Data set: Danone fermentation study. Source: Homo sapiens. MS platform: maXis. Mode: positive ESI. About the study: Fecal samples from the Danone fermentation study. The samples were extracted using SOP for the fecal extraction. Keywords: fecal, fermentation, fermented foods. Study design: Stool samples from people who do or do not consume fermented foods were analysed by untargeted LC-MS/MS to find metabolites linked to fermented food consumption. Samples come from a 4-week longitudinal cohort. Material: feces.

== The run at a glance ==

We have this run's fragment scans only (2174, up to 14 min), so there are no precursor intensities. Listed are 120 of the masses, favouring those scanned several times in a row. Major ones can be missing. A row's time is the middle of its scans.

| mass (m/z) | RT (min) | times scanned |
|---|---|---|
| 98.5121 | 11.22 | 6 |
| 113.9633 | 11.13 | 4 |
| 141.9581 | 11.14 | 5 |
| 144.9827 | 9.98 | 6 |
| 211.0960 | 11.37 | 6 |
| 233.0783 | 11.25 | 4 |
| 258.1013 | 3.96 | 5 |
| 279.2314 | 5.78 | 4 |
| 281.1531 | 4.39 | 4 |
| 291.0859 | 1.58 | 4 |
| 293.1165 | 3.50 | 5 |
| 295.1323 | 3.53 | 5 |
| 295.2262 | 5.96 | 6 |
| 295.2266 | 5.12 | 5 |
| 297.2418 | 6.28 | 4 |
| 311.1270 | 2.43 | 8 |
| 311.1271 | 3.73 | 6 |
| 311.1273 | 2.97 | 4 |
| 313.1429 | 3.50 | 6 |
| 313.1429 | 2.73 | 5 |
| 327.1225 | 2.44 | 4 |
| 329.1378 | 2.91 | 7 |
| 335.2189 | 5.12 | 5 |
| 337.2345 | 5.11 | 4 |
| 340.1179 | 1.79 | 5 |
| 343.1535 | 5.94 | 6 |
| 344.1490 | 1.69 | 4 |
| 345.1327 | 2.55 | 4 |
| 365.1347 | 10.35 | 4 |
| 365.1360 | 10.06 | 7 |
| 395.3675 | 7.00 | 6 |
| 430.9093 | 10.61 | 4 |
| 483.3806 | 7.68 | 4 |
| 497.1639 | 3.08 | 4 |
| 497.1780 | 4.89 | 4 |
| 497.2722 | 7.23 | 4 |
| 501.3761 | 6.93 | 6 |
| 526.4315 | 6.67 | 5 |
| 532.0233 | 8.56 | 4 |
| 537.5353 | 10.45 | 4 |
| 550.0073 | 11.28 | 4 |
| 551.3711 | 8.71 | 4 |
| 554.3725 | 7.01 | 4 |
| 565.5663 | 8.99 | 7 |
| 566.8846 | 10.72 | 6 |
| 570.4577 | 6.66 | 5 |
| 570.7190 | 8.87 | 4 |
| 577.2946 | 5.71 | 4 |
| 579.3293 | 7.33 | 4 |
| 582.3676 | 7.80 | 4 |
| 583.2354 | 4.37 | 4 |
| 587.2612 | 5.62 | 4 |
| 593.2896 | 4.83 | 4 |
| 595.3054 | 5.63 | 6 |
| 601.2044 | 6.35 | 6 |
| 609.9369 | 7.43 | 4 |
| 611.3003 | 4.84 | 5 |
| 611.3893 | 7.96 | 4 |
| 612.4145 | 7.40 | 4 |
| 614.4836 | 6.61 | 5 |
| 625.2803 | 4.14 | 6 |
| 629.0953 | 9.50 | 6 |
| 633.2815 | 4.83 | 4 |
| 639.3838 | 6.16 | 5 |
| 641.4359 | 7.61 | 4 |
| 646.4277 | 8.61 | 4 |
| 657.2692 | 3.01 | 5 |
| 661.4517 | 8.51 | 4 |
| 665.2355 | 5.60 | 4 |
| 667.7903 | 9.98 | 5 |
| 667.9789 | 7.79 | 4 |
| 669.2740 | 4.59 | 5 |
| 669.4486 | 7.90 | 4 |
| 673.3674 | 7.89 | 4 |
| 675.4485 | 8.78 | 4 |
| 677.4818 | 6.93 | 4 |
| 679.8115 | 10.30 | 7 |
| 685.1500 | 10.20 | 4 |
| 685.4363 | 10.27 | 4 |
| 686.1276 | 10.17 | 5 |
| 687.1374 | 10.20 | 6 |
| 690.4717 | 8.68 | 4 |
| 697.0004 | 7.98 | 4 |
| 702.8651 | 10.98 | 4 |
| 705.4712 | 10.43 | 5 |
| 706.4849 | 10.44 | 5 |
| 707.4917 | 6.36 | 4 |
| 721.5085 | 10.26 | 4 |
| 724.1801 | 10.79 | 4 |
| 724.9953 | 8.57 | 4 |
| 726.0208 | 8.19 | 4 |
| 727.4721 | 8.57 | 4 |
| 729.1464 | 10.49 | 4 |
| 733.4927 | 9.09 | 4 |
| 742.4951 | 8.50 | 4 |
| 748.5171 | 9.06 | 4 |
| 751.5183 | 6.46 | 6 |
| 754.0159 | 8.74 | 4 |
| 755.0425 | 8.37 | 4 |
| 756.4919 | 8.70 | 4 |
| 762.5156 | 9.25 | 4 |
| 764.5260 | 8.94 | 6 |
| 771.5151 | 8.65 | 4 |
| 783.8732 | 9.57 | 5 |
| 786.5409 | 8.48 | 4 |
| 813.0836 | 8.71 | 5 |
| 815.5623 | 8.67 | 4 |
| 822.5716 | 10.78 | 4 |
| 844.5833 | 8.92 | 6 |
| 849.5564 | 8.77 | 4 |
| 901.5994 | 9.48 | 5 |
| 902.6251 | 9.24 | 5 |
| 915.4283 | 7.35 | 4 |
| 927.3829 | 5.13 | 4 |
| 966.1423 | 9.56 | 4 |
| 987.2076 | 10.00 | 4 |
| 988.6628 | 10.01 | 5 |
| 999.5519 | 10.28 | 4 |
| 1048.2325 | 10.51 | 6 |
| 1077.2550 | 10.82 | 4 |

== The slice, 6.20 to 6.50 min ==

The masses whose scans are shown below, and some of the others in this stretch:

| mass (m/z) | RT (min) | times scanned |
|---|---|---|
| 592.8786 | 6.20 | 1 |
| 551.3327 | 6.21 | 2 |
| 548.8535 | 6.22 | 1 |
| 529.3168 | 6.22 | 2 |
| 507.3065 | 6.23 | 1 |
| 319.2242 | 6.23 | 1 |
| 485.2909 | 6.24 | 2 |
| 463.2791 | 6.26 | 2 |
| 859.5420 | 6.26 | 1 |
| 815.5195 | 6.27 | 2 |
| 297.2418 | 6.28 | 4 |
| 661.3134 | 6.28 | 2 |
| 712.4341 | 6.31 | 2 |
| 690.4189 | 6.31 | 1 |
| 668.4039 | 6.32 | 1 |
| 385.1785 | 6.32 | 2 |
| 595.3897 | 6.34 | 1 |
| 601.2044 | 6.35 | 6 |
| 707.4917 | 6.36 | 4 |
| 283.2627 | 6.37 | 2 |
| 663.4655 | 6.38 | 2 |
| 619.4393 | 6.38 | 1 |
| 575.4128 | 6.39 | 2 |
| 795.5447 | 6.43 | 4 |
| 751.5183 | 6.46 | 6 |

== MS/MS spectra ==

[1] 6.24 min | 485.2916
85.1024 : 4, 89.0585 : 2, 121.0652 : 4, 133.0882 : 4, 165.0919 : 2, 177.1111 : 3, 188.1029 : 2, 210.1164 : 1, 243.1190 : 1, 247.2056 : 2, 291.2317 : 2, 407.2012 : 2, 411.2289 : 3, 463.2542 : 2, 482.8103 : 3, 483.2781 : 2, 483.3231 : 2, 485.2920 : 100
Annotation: Fragments with one fitting formula: 121.0652 C8H9O+.

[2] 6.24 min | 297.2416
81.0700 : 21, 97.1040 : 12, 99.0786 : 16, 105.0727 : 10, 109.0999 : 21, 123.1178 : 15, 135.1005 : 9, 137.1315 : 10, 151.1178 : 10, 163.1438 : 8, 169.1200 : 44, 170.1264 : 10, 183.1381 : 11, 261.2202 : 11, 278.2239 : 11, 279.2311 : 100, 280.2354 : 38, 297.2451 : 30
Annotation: The ion is C18H33O3+. Estimated probability 1.00.
Peak assignments: 81.0700: C6H9+; 135.1005: C6H15O3+; 137.1315: C10H17+; 183.1381: C11H19O2+; 261.2202: C18H29O+ loss of 2 H2O; 278.2239: C18H30O2+•; 279.2311: C18H31O2+ loss of H2O; 297.2451: precursor

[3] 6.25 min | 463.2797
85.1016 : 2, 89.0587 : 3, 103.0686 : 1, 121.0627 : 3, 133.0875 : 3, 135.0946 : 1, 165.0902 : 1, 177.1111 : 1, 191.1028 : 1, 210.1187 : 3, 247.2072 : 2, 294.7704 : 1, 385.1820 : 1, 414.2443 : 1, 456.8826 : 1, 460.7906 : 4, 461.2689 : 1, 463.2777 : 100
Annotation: Fragments with one fitting formula: 89.0587 C4H9O2+, 85.1016 C6H13+. Commonly read as 89.0587 (polyethylene glycol unit), though other structures fit.

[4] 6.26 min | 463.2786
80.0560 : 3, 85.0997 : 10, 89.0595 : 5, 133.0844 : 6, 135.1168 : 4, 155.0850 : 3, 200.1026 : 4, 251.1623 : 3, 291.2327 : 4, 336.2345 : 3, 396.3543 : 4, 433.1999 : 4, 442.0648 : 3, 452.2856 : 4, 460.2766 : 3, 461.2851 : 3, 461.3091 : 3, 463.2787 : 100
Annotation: Fragments with one fitting formula: 155.0850 C12H11+, 135.1168 C10H15+, 89.0595 C4H9O2+. Commonly read as 89.0595 (polyethylene glycol unit), though other structures fit.

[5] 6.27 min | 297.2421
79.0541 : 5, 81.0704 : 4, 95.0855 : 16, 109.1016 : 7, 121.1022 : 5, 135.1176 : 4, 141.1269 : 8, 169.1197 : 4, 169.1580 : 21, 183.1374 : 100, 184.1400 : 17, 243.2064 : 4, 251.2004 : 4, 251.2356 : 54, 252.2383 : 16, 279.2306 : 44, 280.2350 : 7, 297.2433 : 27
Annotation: The ion is C18H33O3+. Estimated probability 0.99.
Peak assignments: 79.0541: C6H7+; 81.0704: C6H9+; 95.0855: C7H11+; 109.1016: C8H13+; 135.1176: C10H15+; 141.1269: C9H17O+; 169.1580: C11H21O+; 183.1374: C11H19O2+; 251.2004: C16H27O2+ loss of C2H6O; 251.2356: C17H31O+ loss of CH2O2; 279.2306: C18H31O2+ loss of H2O; 297.2433: precursor

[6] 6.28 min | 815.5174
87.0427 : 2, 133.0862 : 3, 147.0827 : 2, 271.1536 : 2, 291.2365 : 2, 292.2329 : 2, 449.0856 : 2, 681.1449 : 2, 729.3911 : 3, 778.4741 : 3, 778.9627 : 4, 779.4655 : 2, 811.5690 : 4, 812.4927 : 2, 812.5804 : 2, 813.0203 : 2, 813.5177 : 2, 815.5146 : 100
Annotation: Tentative composition C41H76NaO14+. Another ion of the same compound would help confirm this.

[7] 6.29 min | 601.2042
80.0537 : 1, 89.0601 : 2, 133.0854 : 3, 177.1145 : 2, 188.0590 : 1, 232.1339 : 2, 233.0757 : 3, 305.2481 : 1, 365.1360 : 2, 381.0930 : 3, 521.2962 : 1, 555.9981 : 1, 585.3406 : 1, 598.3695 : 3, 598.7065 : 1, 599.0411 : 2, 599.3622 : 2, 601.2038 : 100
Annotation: Tentative composition C32H34NaO10+. This scan alone may not settle the call.

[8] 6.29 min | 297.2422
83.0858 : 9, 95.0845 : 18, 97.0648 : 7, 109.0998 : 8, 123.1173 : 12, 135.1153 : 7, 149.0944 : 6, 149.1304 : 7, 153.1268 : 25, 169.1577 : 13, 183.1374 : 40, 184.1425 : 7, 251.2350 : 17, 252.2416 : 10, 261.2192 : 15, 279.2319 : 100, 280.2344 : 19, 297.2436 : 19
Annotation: Ion C18H33O3+, likely [M+H]+ of C18H32O3; structure open. Estimated probability 0.83.
Peak assignments: 83.0858: C6H11+; 95.0845: C7H11+; 97.0648: C6H9O+; 123.1173: C9H15+; 153.1268: C10H17O+; 169.1577: C11H21O+; 183.1374: C11H19O2+; 279.2319: C18H31O2+ loss of H2O; 297.2436: precursor

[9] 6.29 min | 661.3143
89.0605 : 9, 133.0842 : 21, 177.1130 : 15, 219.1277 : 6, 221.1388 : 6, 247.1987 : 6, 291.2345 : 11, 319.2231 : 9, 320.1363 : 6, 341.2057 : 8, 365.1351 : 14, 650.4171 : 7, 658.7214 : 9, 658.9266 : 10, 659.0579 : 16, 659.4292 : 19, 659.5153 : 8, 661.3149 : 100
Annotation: Fragments with one fitting formula: 89.0605 C4H9O2+. Commonly read as 89.0605 (polyethylene glycol unit), though other structures fit.

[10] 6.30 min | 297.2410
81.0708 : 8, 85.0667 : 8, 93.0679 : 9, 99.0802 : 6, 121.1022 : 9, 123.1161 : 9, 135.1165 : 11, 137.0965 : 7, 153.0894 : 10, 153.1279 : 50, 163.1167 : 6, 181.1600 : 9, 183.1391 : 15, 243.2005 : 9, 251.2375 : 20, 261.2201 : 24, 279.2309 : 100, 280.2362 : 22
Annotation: Ion C18H33O3+, likely [M+H]+ of C18H32O3; structure open. Estimated probability 0.82.
Peak assignments: 99.0802: C6H11O+; 123.1161: C9H15+; 135.1165: C10H15+; 137.0965: C9H13O+; 153.1279: C10H17O+; 251.2375: C17H31O+ loss of CH2O2; 261.2201: C18H29O+ loss of 2 H2O; 279.2309: C18H31O2+ loss of H2O

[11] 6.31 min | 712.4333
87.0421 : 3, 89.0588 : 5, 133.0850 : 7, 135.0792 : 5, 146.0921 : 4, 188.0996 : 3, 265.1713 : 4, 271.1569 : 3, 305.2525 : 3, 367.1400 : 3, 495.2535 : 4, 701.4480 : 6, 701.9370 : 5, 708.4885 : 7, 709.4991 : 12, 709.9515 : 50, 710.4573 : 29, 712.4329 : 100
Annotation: Fragments with one fitting formula: 146.0921 C5H12N3O2+, 89.0588 C4H9O2+.

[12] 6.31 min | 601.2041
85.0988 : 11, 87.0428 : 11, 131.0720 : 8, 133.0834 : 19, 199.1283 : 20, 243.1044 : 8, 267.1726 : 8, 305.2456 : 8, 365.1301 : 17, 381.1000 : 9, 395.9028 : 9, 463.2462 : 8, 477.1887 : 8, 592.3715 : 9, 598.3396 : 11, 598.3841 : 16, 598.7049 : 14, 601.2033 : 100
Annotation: Tentative composition C32H34NaO10+. This scan alone may not settle the call.

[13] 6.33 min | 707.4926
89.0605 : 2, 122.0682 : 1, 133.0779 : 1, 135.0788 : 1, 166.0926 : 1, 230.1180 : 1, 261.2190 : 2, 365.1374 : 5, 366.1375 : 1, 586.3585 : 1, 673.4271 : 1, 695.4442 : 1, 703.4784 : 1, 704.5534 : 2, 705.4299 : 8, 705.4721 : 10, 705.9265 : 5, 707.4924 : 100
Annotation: Tentative composition C35H72NaO12+. Another ion of the same compound would help confirm this.

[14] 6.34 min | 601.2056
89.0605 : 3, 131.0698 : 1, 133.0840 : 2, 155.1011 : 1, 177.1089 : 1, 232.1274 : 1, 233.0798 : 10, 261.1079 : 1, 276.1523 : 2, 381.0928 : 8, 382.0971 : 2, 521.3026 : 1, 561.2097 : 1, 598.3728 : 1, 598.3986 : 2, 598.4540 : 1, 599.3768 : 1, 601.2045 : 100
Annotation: Tentative composition C32H34NaO10+. This scan alone may not settle the call. Estimated probability 0.74.
Peak assignments: 89.0605: C4H9O2+; 131.0698: C6H11O3+; 233.0798: C13H13O4+; 261.1079: C13H18NaO4+; 381.0928: C19H18NaO7+; 601.2045: precursor

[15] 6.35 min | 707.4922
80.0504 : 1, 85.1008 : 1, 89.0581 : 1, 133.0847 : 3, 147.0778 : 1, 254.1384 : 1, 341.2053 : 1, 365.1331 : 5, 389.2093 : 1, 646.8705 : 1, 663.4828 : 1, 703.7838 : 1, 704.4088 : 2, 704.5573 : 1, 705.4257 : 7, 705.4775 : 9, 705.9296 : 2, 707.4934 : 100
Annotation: Tentative composition C35H72NaO12+. Another ion of the same compound would help confirm this.

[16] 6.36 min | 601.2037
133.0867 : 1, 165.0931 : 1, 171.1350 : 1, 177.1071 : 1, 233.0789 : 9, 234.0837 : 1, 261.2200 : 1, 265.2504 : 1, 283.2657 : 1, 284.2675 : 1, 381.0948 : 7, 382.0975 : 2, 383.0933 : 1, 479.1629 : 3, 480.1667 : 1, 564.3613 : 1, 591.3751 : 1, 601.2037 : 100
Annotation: Tentative composition C32H34NaO10+. This scan alone may not settle the call. Estimated probability 0.73.
Peak assignments: 133.0867: C6H13O3+; 233.0789: C11H14NaO4+; 383.0933: C15H20NaO10+; 601.2037: precursor

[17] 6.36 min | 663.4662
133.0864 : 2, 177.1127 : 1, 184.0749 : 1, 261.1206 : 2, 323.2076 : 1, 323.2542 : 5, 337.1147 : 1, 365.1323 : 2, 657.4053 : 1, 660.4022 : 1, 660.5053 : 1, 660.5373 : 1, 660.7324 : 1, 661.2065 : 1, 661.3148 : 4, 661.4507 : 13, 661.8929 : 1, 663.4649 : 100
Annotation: Tentative composition C33H68NaO11+. Another ion of the same compound would help confirm this.

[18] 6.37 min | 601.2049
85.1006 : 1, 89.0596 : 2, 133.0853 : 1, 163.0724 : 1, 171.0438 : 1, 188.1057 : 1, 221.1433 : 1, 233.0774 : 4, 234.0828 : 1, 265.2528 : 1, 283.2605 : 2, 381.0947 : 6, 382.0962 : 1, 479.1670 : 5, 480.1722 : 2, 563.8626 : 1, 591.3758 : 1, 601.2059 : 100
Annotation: Tentative composition C32H34NaO10+. This scan alone may not settle the call. Estimated probability 0.71.
Peak assignments: 85.1006: C6H13+; 89.0596: C4H9O2+; 133.0853: C6H13O3+; 163.0724: C8H12NaO2+; 171.0438: C11H7O2+; 233.0774: C11H14NaO4+; 601.2059: precursor

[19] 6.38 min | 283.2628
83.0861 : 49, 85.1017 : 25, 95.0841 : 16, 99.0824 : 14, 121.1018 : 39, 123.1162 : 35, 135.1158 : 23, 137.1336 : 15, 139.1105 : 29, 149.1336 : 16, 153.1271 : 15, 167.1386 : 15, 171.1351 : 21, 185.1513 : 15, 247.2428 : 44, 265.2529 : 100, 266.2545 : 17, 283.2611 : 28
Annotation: The ion is C18H35O2+. Estimated probability 1.00.
Peak assignments: 83.0861: C6H11+; 85.1017: C6H13+; 121.1018: C9H13+; 123.1162: C9H15+; 135.1158: C10H15+; 153.1271: C10H17O+; 247.2428: C18H31+ loss of 2 H2O; 265.2529: C18H33O+ loss of H2O; 283.2611: precursor
Structure candidates for C18H34O2 [M+H]+, most likely first: 5-tetradecyloxolan-2-one, CCCCCCCCCCCCCCC1CCC(=O)O1, p=0.07; 6-tridecyloxan-2-one, CCCCCCCCCCCCCC1CCCC(=O)O1, p=0.05; none of these, p=0.88

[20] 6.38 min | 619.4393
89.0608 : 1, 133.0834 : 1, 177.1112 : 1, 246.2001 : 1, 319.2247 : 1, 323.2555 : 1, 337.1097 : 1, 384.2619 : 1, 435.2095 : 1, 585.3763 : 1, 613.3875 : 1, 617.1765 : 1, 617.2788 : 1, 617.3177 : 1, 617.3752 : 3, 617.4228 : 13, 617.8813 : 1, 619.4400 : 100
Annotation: Tentative composition C31H64NaO10+. Another ion of the same compound would help confirm this.

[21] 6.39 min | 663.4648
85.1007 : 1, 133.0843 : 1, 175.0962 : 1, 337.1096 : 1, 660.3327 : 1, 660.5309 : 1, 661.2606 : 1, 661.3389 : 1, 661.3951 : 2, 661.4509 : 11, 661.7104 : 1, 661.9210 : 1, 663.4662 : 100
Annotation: Tentative composition C33H68NaO11+. Another ion of the same compound would help confirm this.

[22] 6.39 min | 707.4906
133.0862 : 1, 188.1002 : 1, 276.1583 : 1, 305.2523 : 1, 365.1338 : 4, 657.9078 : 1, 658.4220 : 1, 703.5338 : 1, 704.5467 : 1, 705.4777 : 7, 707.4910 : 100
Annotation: Tentative composition C35H72NaO12+. Another ion of the same compound would help confirm this.

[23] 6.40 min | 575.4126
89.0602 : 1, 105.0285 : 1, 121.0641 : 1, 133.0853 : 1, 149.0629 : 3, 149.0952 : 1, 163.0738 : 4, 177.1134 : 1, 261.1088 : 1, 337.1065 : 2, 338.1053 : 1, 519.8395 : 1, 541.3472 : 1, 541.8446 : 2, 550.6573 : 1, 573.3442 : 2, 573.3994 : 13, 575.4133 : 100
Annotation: The ion is C29H60NaO9+. Another ion of the same compound would help confirm this.

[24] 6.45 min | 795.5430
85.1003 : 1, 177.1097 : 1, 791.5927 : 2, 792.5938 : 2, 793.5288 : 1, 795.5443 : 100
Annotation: Tentative composition C39H80NaO14+. Another ion of the same compound would help confirm this.

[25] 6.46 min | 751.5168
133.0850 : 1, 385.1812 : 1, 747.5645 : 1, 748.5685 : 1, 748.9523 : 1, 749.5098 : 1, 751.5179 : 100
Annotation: Tentative composition C37H76NaO13+. Another ion of the same compound would help confirm this.

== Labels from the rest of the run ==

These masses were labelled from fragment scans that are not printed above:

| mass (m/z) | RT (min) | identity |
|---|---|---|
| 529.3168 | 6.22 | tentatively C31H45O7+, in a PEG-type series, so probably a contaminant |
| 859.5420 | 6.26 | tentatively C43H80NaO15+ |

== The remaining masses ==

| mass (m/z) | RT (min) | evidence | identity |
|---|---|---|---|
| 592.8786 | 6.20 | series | likely a PEG-type polymer or detergent, one of a series 44.026 Da apart in neutral mass |
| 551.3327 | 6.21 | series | likely a PEG-type polymer or detergent, one of a series 44.026 Da apart in neutral mass |
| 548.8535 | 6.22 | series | likely a PEG-type polymer or detergent, one of a series 44.026 Da apart in neutral mass |
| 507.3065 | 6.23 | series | likely a PEG-type polymer or detergent, one of a series 44.026 Da apart in neutral mass |
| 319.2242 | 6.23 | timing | probably [M+Na]+ of the molecule that gives 297.2418 (C18H32O3) |
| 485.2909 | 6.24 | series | likely a PEG-type polymer or detergent, one of a series 44.026 Da apart in neutral mass |
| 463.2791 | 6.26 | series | likely a PEG-type polymer or detergent, one of a series 44.026 Da apart in neutral mass |
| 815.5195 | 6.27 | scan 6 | tentatively C41H76NaO14+ |
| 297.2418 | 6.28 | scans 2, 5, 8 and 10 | probably C18H32O3 [M+H]+ |
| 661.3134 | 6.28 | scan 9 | unknown |
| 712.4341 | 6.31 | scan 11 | unknown |
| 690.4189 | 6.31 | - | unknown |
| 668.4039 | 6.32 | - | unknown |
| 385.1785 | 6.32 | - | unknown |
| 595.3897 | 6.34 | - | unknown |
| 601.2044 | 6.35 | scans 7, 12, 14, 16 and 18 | tentatively C32H34NaO10+ |
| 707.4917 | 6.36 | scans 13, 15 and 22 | tentatively C35H72NaO12+ |
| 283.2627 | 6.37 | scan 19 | C18H35O2+ |
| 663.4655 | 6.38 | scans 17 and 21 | tentatively C33H68NaO11+ |
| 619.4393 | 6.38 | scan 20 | tentatively C31H64NaO10+ |
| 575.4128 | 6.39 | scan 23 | probably C29H60NaO9+ |
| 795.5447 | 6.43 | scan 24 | tentatively C39H80NaO14+ |
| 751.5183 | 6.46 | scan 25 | tentatively C37H76NaO13+ |

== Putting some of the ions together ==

- At 6.28 min, 2 masses probably come from one molecule, C18H32O3: 297.2418 [M+H]+ and 319.2242 [M+Na]+.